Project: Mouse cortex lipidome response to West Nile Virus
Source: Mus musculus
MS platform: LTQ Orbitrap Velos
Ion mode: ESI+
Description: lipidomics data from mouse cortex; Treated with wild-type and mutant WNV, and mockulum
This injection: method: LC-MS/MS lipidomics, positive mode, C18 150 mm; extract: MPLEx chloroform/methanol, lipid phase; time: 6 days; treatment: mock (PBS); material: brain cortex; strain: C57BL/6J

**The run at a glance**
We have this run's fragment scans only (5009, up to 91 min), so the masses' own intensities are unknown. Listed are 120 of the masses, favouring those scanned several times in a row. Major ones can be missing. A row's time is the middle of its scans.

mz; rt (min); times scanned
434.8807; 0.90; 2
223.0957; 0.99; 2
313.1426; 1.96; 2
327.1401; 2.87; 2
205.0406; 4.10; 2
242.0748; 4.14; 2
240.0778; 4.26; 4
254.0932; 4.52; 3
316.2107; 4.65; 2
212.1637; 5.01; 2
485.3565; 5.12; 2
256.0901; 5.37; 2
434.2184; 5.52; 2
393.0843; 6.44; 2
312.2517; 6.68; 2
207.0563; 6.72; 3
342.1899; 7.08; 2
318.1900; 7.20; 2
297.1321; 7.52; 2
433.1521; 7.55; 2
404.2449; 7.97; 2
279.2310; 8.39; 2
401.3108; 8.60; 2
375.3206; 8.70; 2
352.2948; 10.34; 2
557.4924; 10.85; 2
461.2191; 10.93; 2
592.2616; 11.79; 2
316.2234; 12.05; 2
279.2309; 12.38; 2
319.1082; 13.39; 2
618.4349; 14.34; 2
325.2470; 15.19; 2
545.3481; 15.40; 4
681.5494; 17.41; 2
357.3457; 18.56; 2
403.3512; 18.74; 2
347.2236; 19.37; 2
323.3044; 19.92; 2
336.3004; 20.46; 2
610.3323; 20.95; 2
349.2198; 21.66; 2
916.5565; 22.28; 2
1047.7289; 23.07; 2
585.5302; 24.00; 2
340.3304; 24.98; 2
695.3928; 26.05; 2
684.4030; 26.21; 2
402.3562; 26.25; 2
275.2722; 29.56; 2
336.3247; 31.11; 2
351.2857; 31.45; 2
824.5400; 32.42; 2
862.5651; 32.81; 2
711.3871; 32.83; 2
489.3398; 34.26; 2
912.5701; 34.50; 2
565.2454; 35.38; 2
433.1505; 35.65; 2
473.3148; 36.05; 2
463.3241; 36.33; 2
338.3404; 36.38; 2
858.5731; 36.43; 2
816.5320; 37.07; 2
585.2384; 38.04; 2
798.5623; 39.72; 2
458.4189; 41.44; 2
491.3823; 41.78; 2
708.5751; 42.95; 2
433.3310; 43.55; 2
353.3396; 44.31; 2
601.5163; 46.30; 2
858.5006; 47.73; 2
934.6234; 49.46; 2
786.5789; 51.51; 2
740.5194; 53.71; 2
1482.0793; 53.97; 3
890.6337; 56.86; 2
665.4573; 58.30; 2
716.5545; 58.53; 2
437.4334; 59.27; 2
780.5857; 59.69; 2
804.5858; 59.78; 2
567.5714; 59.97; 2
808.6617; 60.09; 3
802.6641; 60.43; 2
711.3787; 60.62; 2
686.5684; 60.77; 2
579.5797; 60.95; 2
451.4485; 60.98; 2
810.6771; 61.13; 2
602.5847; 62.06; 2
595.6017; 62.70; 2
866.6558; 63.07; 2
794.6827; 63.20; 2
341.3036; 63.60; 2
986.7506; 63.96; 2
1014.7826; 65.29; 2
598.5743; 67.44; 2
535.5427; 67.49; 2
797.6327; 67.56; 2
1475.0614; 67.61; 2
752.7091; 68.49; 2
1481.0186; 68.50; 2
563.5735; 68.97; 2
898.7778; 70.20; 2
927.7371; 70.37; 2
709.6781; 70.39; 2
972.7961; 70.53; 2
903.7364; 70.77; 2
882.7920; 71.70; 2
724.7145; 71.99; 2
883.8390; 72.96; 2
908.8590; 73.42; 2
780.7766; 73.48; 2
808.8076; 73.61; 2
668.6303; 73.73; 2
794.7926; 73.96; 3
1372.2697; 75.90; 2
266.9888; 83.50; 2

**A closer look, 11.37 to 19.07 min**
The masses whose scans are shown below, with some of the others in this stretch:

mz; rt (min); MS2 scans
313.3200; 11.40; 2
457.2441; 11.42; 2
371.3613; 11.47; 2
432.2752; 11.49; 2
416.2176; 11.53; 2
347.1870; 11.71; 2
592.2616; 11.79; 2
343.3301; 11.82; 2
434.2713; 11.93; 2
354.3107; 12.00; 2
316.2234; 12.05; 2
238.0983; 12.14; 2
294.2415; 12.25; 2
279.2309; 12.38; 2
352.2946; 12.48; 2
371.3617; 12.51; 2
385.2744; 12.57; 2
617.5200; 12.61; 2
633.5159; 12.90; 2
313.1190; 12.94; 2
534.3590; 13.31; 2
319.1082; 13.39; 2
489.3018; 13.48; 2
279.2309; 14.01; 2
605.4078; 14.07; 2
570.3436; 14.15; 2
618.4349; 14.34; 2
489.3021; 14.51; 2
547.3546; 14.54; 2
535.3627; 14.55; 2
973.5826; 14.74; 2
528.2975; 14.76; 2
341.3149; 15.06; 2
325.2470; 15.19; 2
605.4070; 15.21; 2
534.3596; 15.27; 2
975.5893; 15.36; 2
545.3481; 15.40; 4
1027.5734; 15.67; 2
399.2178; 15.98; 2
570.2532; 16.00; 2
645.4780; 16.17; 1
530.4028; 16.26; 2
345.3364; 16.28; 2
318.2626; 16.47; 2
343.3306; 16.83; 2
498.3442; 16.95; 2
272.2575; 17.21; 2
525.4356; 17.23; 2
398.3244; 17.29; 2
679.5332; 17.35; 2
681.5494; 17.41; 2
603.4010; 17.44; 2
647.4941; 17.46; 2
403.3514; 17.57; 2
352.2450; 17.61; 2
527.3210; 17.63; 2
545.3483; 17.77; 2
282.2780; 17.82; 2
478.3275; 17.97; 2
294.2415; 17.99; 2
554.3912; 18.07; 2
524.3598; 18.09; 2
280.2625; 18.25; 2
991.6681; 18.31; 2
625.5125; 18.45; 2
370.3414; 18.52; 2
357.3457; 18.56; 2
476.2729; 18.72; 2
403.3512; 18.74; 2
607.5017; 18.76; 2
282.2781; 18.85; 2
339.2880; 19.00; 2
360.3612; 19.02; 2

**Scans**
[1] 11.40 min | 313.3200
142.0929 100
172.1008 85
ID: Ion formula probably C19H41N2O+.

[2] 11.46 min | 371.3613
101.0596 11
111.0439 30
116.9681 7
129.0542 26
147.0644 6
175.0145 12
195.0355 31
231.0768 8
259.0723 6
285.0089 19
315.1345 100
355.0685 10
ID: Low-mass fragments fit 129.0542 C6H9O3+, 111.0439 C6H7O2+, 101.0596 C5H9O2+. No confident formula. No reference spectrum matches.

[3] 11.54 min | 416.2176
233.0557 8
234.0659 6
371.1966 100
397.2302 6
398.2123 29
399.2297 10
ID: Ion formula probably C23H26N7O+.
Fragment ions: 234.0659 C14H8N3O+; 371.1966 C22H23N6+ loss of CH3NO

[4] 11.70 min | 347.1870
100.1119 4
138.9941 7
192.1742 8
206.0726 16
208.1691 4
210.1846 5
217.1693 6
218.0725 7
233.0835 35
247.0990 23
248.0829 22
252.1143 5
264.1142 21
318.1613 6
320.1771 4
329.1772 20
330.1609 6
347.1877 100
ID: Likely formula C20H27ClN2O ([M+H]+, ion C20H28ClN2O+).
Fragment ions: 100.1119 C6H14N+; 138.9941 C7H4ClO+; 192.1742 C13H22N+; 206.0726 C12H13ClN+; 208.1691 C13H22NO+; 210.1846 C13H24NO+; 217.1693 C14H21N2+; 218.0725 C13H13ClN+; 233.0835 C13H14ClN2+; 247.0990 C14H16ClN2+; 248.0829 C14H15ClNO+ loss of C6H13N; 252.1143 C14H19ClNO+ loss of C6H9N; 264.1142 C15H19ClNO+ loss of C5H9N; 318.1613 C19H25ClNO+ loss of CH3N; 320.1771 C19H27ClNO+ loss of HCN; 329.1772 C20H26ClN2+ loss of H2O; 330.1609 C20H25ClNO+ loss of NH3; 347.1877 C20H28ClN2O+ (precursor)

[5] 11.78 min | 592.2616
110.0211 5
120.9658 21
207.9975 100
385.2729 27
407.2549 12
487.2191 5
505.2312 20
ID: A weak lead: LPS 22:6, C28H44NO9P, [M+Na]+.
Fragment ions: 110.0211 C3H5NNaO2+; 207.9975 C3H8NNaO6P+; 385.2729 C25H37O3+; 505.2312 C25H39NaO7P+ loss of C3H5NO2

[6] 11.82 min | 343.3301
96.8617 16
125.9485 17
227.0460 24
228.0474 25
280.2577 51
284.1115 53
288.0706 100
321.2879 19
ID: Ion formula probably C20H43N2O2+. Much of the strong signal is not assigned to this ion.

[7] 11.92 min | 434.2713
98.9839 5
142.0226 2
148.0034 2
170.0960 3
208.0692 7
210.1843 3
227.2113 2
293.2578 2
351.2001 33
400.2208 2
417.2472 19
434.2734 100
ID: Low-mass fragments fit 170.0960 C12H12N+. No confident formula. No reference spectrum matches.

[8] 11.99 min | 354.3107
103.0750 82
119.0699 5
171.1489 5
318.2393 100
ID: Likely siloxane background ion. This scan alone may not settle the call.

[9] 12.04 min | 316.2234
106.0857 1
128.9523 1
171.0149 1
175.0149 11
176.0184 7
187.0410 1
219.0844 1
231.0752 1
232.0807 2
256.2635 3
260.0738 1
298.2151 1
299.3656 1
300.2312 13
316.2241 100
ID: Composition C18H31NNaO2+; not identified further. Another ion of the same compound would help confirm this.

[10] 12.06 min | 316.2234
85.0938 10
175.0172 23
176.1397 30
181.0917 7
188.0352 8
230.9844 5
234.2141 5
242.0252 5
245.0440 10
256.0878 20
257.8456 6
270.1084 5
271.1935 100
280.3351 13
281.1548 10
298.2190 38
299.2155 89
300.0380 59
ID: Ion formula probably C18H31NNaO2+. Another ion of the same compound would help confirm this.

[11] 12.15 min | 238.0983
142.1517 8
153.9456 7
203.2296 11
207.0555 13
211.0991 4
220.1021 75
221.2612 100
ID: Composition C13H17ClNO+; not identified further. This scan alone may not settle the call. Much of the strong signal is not assigned to this ion.

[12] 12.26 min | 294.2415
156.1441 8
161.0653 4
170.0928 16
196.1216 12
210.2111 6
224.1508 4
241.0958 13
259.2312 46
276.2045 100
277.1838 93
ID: Ion formula probably C18H32NO2+. Much of the strong signal is not assigned to this ion.

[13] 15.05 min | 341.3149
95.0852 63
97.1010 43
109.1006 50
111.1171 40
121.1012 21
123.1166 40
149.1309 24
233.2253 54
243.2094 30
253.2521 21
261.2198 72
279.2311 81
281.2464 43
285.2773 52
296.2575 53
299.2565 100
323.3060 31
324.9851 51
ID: Ion formula probably C20H41N2O2+. This scan alone may not settle the call.
Fragment ions: 95.0852 C7H11+; 97.1010 C7H13+; 109.1006 C8H13+; 111.1171 C8H15+; 121.1012 C9H13+; 123.1166 C9H15+; 233.2253 C17H29+; 253.2521 C17H33O+ loss of C3H8N2O; 281.2464 C18H33O2+ loss of C2H8N2; 285.2773 C18H37O2+ loss of C2H4N2; 296.2575 C18H34NO2+ loss of C2H7N; 323.3060 C20H39N2O+ loss of H2O

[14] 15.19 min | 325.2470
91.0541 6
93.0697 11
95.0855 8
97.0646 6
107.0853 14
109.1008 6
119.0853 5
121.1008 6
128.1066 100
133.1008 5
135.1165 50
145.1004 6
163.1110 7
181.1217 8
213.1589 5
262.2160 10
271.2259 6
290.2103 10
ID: Composition C18H33N2O3+; not identified further.
Fragment ions: 91.0541 C7H7+; 93.0697 C7H9+; 95.0855 C7H11+; 97.0646 C6H9O+; 107.0853 C8H11+; 109.1008 C8H13+; 119.0853 C9H11+; 121.1008 C9H13+; 128.1066 C7H14NO+; 133.1008 C10H13+; 135.1165 C10H15+; 145.1004 C11H13+; 163.1110 C11H15O+; 181.1217 C11H17O2+; 213.1589 C11H21N2O2+; 262.2160 C17H28NO+ loss of CH5NO2; 271.2259 C16H31O3+ loss of C2H2N2; 290.2103 C18H28NO2+ loss of H2O + NH3

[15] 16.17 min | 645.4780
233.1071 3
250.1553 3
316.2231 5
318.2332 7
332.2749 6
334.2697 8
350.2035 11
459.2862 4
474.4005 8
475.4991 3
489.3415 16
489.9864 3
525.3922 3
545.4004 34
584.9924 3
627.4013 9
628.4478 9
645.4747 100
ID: Formula candidates: C33H65N4O8+ 0.09. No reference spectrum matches.

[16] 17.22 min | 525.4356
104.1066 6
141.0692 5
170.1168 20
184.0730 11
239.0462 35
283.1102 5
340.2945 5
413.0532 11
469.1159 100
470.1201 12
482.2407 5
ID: Low-mass fragments fit 141.0692 C11H9+, 104.1066 C5H14NO+. No confident formula. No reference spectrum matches.

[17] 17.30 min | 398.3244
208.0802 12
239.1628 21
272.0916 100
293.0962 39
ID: Ion formula probably C23H44NO4+.

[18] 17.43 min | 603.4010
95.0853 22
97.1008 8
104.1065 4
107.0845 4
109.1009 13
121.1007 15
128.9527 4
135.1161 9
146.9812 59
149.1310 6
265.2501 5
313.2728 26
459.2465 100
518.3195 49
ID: Low-mass fragments fit 135.1161 C10H15+, 121.1007 C9H13+, 109.1009 C8H13+, 97.1008 C7H13+, 95.0853 C7H11+. No confident formula. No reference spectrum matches.

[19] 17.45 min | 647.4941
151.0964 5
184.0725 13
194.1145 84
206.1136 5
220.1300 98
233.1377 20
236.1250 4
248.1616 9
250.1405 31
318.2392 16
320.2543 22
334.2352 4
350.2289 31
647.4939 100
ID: Likely formula C36H68N2O6 ([M+Na]+, ion C36H68N2NaO6+).
Fragment ions: 151.0964 C6H15O4+; 194.1145 C9H17NNaO2+; 220.1300 C11H19NNaO2+; 233.1377 C11H21O5+; 236.1250 C11H19NNaO3+; 248.1616 C13H23NNaO2+; 250.1405 C12H21NNaO3+; 318.2392 C18H33NNaO2+; 320.2543 C18H35NNaO2+; 334.2352 C18H33NNaO3+; 350.2289 C18H33NNaO4+; 647.4939 C36H68N2NaO6+ (precursor)

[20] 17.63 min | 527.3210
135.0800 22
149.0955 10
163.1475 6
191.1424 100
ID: Low-mass fragments fit 163.1475 C12H19+, 149.0955 C10H13O+, 135.0800 C9H11O+. No confident formula. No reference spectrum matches.

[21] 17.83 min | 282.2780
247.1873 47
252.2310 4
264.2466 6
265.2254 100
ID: Ion formula probably C18H36NO+. Much of the strong signal is not assigned to this ion.

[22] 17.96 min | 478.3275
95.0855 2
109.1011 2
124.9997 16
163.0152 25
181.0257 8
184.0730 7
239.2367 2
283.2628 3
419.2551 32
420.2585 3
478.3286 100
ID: Likely the lipid LPC O-16:2 (C24H48NO6P, [M+H]+).
Fragment ions: 95.0855 C7H11+; 109.1011 C8H13+; 124.9997 C2H6O4P+; 163.0152 C5H8O4P+; 181.0257 C5H10O5P+; 184.0730 C5H15NO4P+; 239.2367 C16H31O+; 283.2628 C18H35O2+; 419.2551 C21H40O6P+ loss of C3H9N; 478.3286 C24H49NO6P+ (precursor)

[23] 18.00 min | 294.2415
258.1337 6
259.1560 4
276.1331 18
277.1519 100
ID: Composition C18H32NO2+; not identified further. This scan alone may not settle the call. Much of the strong signal is not assigned to this ion.

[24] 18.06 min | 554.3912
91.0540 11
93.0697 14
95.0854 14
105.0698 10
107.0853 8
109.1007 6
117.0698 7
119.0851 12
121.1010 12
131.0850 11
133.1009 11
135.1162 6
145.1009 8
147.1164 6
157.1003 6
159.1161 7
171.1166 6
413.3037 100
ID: Low-mass fragments fit 171.1166 C13H15+, 159.1161 C12H15+, 157.1003 C12H13+, 147.1164 C11H15+, 145.1009 C11H13+, 135.1162 C10H15+, 133.1009 C10H13+, 131.0850 C10H11+, 121.1010 C9H13+, 119.0851 C9H11+, 117.0698 C9H9+, 109.1007 C8H13+, 107.0853 C8H11+, 105.0698 C8H9+, 95.0854 C7H11+, 93.0697 C7H9+, 91.0540 C7H7+. No confident formula. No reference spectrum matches.

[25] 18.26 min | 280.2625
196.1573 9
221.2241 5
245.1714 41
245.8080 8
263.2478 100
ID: Composition C18H34NO+; not identified further. This scan alone may not settle the call.

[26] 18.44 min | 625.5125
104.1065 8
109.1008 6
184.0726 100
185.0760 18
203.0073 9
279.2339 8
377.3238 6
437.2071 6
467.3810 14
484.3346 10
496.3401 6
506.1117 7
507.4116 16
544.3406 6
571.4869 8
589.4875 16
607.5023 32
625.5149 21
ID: Precursor loses H2O to 607.5023. Low-mass fragments fit 109.1008 C8H13+, 104.1065 C5H14NO+. No confident formula. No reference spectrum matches.

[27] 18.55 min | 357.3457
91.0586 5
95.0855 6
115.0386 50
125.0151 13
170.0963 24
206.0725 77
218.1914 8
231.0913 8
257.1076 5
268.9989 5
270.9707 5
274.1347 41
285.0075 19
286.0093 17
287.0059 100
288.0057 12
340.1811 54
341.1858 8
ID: Low-mass fragments fit 115.0386 C5H7O3+, 95.0855 C7H11+. No confident formula. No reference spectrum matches.

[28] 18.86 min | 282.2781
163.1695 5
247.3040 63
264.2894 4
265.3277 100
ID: Ion formula probably C18H36NO+. Much of the strong signal is not assigned to this ion.

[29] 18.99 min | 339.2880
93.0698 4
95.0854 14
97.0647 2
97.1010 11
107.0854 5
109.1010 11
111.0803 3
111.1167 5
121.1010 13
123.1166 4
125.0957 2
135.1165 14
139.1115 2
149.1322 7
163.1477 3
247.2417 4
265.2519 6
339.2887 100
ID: Likely formula C21H40O4 ([M+H-H2O]+, ion C21H39O3+).
Fragment ions: 93.0698 C7H9+; 95.0854 C7H11+; 97.0647 C6H9O+; 97.1010 C7H13+; 107.0854 C8H11+; 109.1010 C8H13+; 111.0803 C7H11O+; 111.1167 C8H15+; 121.1010 C9H13+; 123.1166 C9H15+; 125.0957 C8H13O+; 135.1165 C10H15+; 139.1115 C9H15O+; 149.1322 C11H17+; 163.1477 C12H19+; 247.2417 C18H31+ loss of C3H8O3; 265.2519 C18H33O+ loss of C3H6O2; 339.2887 C21H39O3+ (precursor)

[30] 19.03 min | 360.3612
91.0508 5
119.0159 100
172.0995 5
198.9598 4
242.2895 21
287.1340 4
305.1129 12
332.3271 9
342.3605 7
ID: Ion formula probably C25H46N+.

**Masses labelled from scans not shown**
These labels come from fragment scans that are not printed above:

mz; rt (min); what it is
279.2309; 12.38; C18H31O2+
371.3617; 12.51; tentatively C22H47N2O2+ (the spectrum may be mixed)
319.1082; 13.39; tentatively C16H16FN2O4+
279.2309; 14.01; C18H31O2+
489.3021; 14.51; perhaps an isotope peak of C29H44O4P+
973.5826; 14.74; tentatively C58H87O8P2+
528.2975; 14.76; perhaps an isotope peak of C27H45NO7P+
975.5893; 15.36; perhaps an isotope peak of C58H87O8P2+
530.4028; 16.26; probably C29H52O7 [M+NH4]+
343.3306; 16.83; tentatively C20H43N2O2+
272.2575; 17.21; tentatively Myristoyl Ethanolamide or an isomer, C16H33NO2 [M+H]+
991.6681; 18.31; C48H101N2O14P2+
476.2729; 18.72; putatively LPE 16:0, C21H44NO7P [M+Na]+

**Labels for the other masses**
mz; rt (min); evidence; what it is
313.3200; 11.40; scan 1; tentatively C19H41N2O+
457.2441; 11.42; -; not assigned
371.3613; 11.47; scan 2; not assigned
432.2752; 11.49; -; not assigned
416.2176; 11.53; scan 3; tentatively C23H26N7O+
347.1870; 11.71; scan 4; probably C20H27ClN2O [M+H]+
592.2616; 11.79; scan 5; tentatively LPS 22:6, C28H44NO9P [M+Na]+
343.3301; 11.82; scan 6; tentatively C20H43N2O2+ (the spectrum may be mixed)
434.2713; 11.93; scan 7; not assigned
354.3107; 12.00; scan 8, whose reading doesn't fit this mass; not assigned
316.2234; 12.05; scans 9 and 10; probably C18H31NNaO2+
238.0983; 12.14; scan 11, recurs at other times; probably C13H17ClNO+ (the spectrum may be mixed) (perhaps background, or a peak's tail)
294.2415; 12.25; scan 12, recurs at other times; tentatively C18H32NO2+ (the spectrum may be mixed) (perhaps background, or a peak's tail)
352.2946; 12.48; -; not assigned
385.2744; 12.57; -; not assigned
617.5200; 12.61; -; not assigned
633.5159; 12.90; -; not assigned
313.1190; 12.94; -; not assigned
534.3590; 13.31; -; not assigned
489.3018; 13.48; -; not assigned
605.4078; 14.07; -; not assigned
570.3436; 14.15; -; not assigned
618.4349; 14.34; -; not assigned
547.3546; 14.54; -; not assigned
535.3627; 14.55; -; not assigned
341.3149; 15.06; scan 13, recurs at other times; tentatively C20H41N2O2+ (perhaps background, or a peak's tail)
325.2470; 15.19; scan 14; C18H33N2O3+
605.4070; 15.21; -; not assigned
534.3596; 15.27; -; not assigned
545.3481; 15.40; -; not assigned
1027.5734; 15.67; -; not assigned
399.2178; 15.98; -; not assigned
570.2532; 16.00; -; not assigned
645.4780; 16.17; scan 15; not assigned
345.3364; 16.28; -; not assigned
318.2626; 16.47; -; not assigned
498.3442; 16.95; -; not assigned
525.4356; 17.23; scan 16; not assigned
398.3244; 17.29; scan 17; tentatively C23H44NO4+
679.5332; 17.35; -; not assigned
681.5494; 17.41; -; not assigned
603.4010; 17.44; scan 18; not assigned
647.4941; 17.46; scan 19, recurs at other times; probably C36H68N2O6 [M+Na]+ (perhaps background, or a peak's tail)
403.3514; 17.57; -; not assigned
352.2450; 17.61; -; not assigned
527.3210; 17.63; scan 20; not assigned
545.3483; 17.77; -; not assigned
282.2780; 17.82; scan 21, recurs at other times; tentatively C18H36NO+ (the spectrum may be mixed) (perhaps background, or a peak's tail)
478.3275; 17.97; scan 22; likely LPC O-16:2, C24H48NO6P [M+H]+
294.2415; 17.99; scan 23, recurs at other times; probably C18H32NO2+ (the spectrum may be mixed) (perhaps background, or a peak's tail)
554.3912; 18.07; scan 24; not assigned
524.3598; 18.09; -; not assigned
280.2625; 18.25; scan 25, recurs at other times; probably C18H34NO+ (perhaps background, or a peak's tail)
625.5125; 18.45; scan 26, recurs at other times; not assigned (perhaps background, or a peak's tail)
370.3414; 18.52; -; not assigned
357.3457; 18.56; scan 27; not assigned
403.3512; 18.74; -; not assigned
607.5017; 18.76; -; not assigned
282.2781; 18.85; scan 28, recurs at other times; tentatively C18H36NO+ (the spectrum may be mixed) (perhaps background, or a peak's tail)
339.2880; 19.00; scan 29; probably C21H40O4 [M+H-H2O]+
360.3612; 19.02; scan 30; tentatively C25H46N+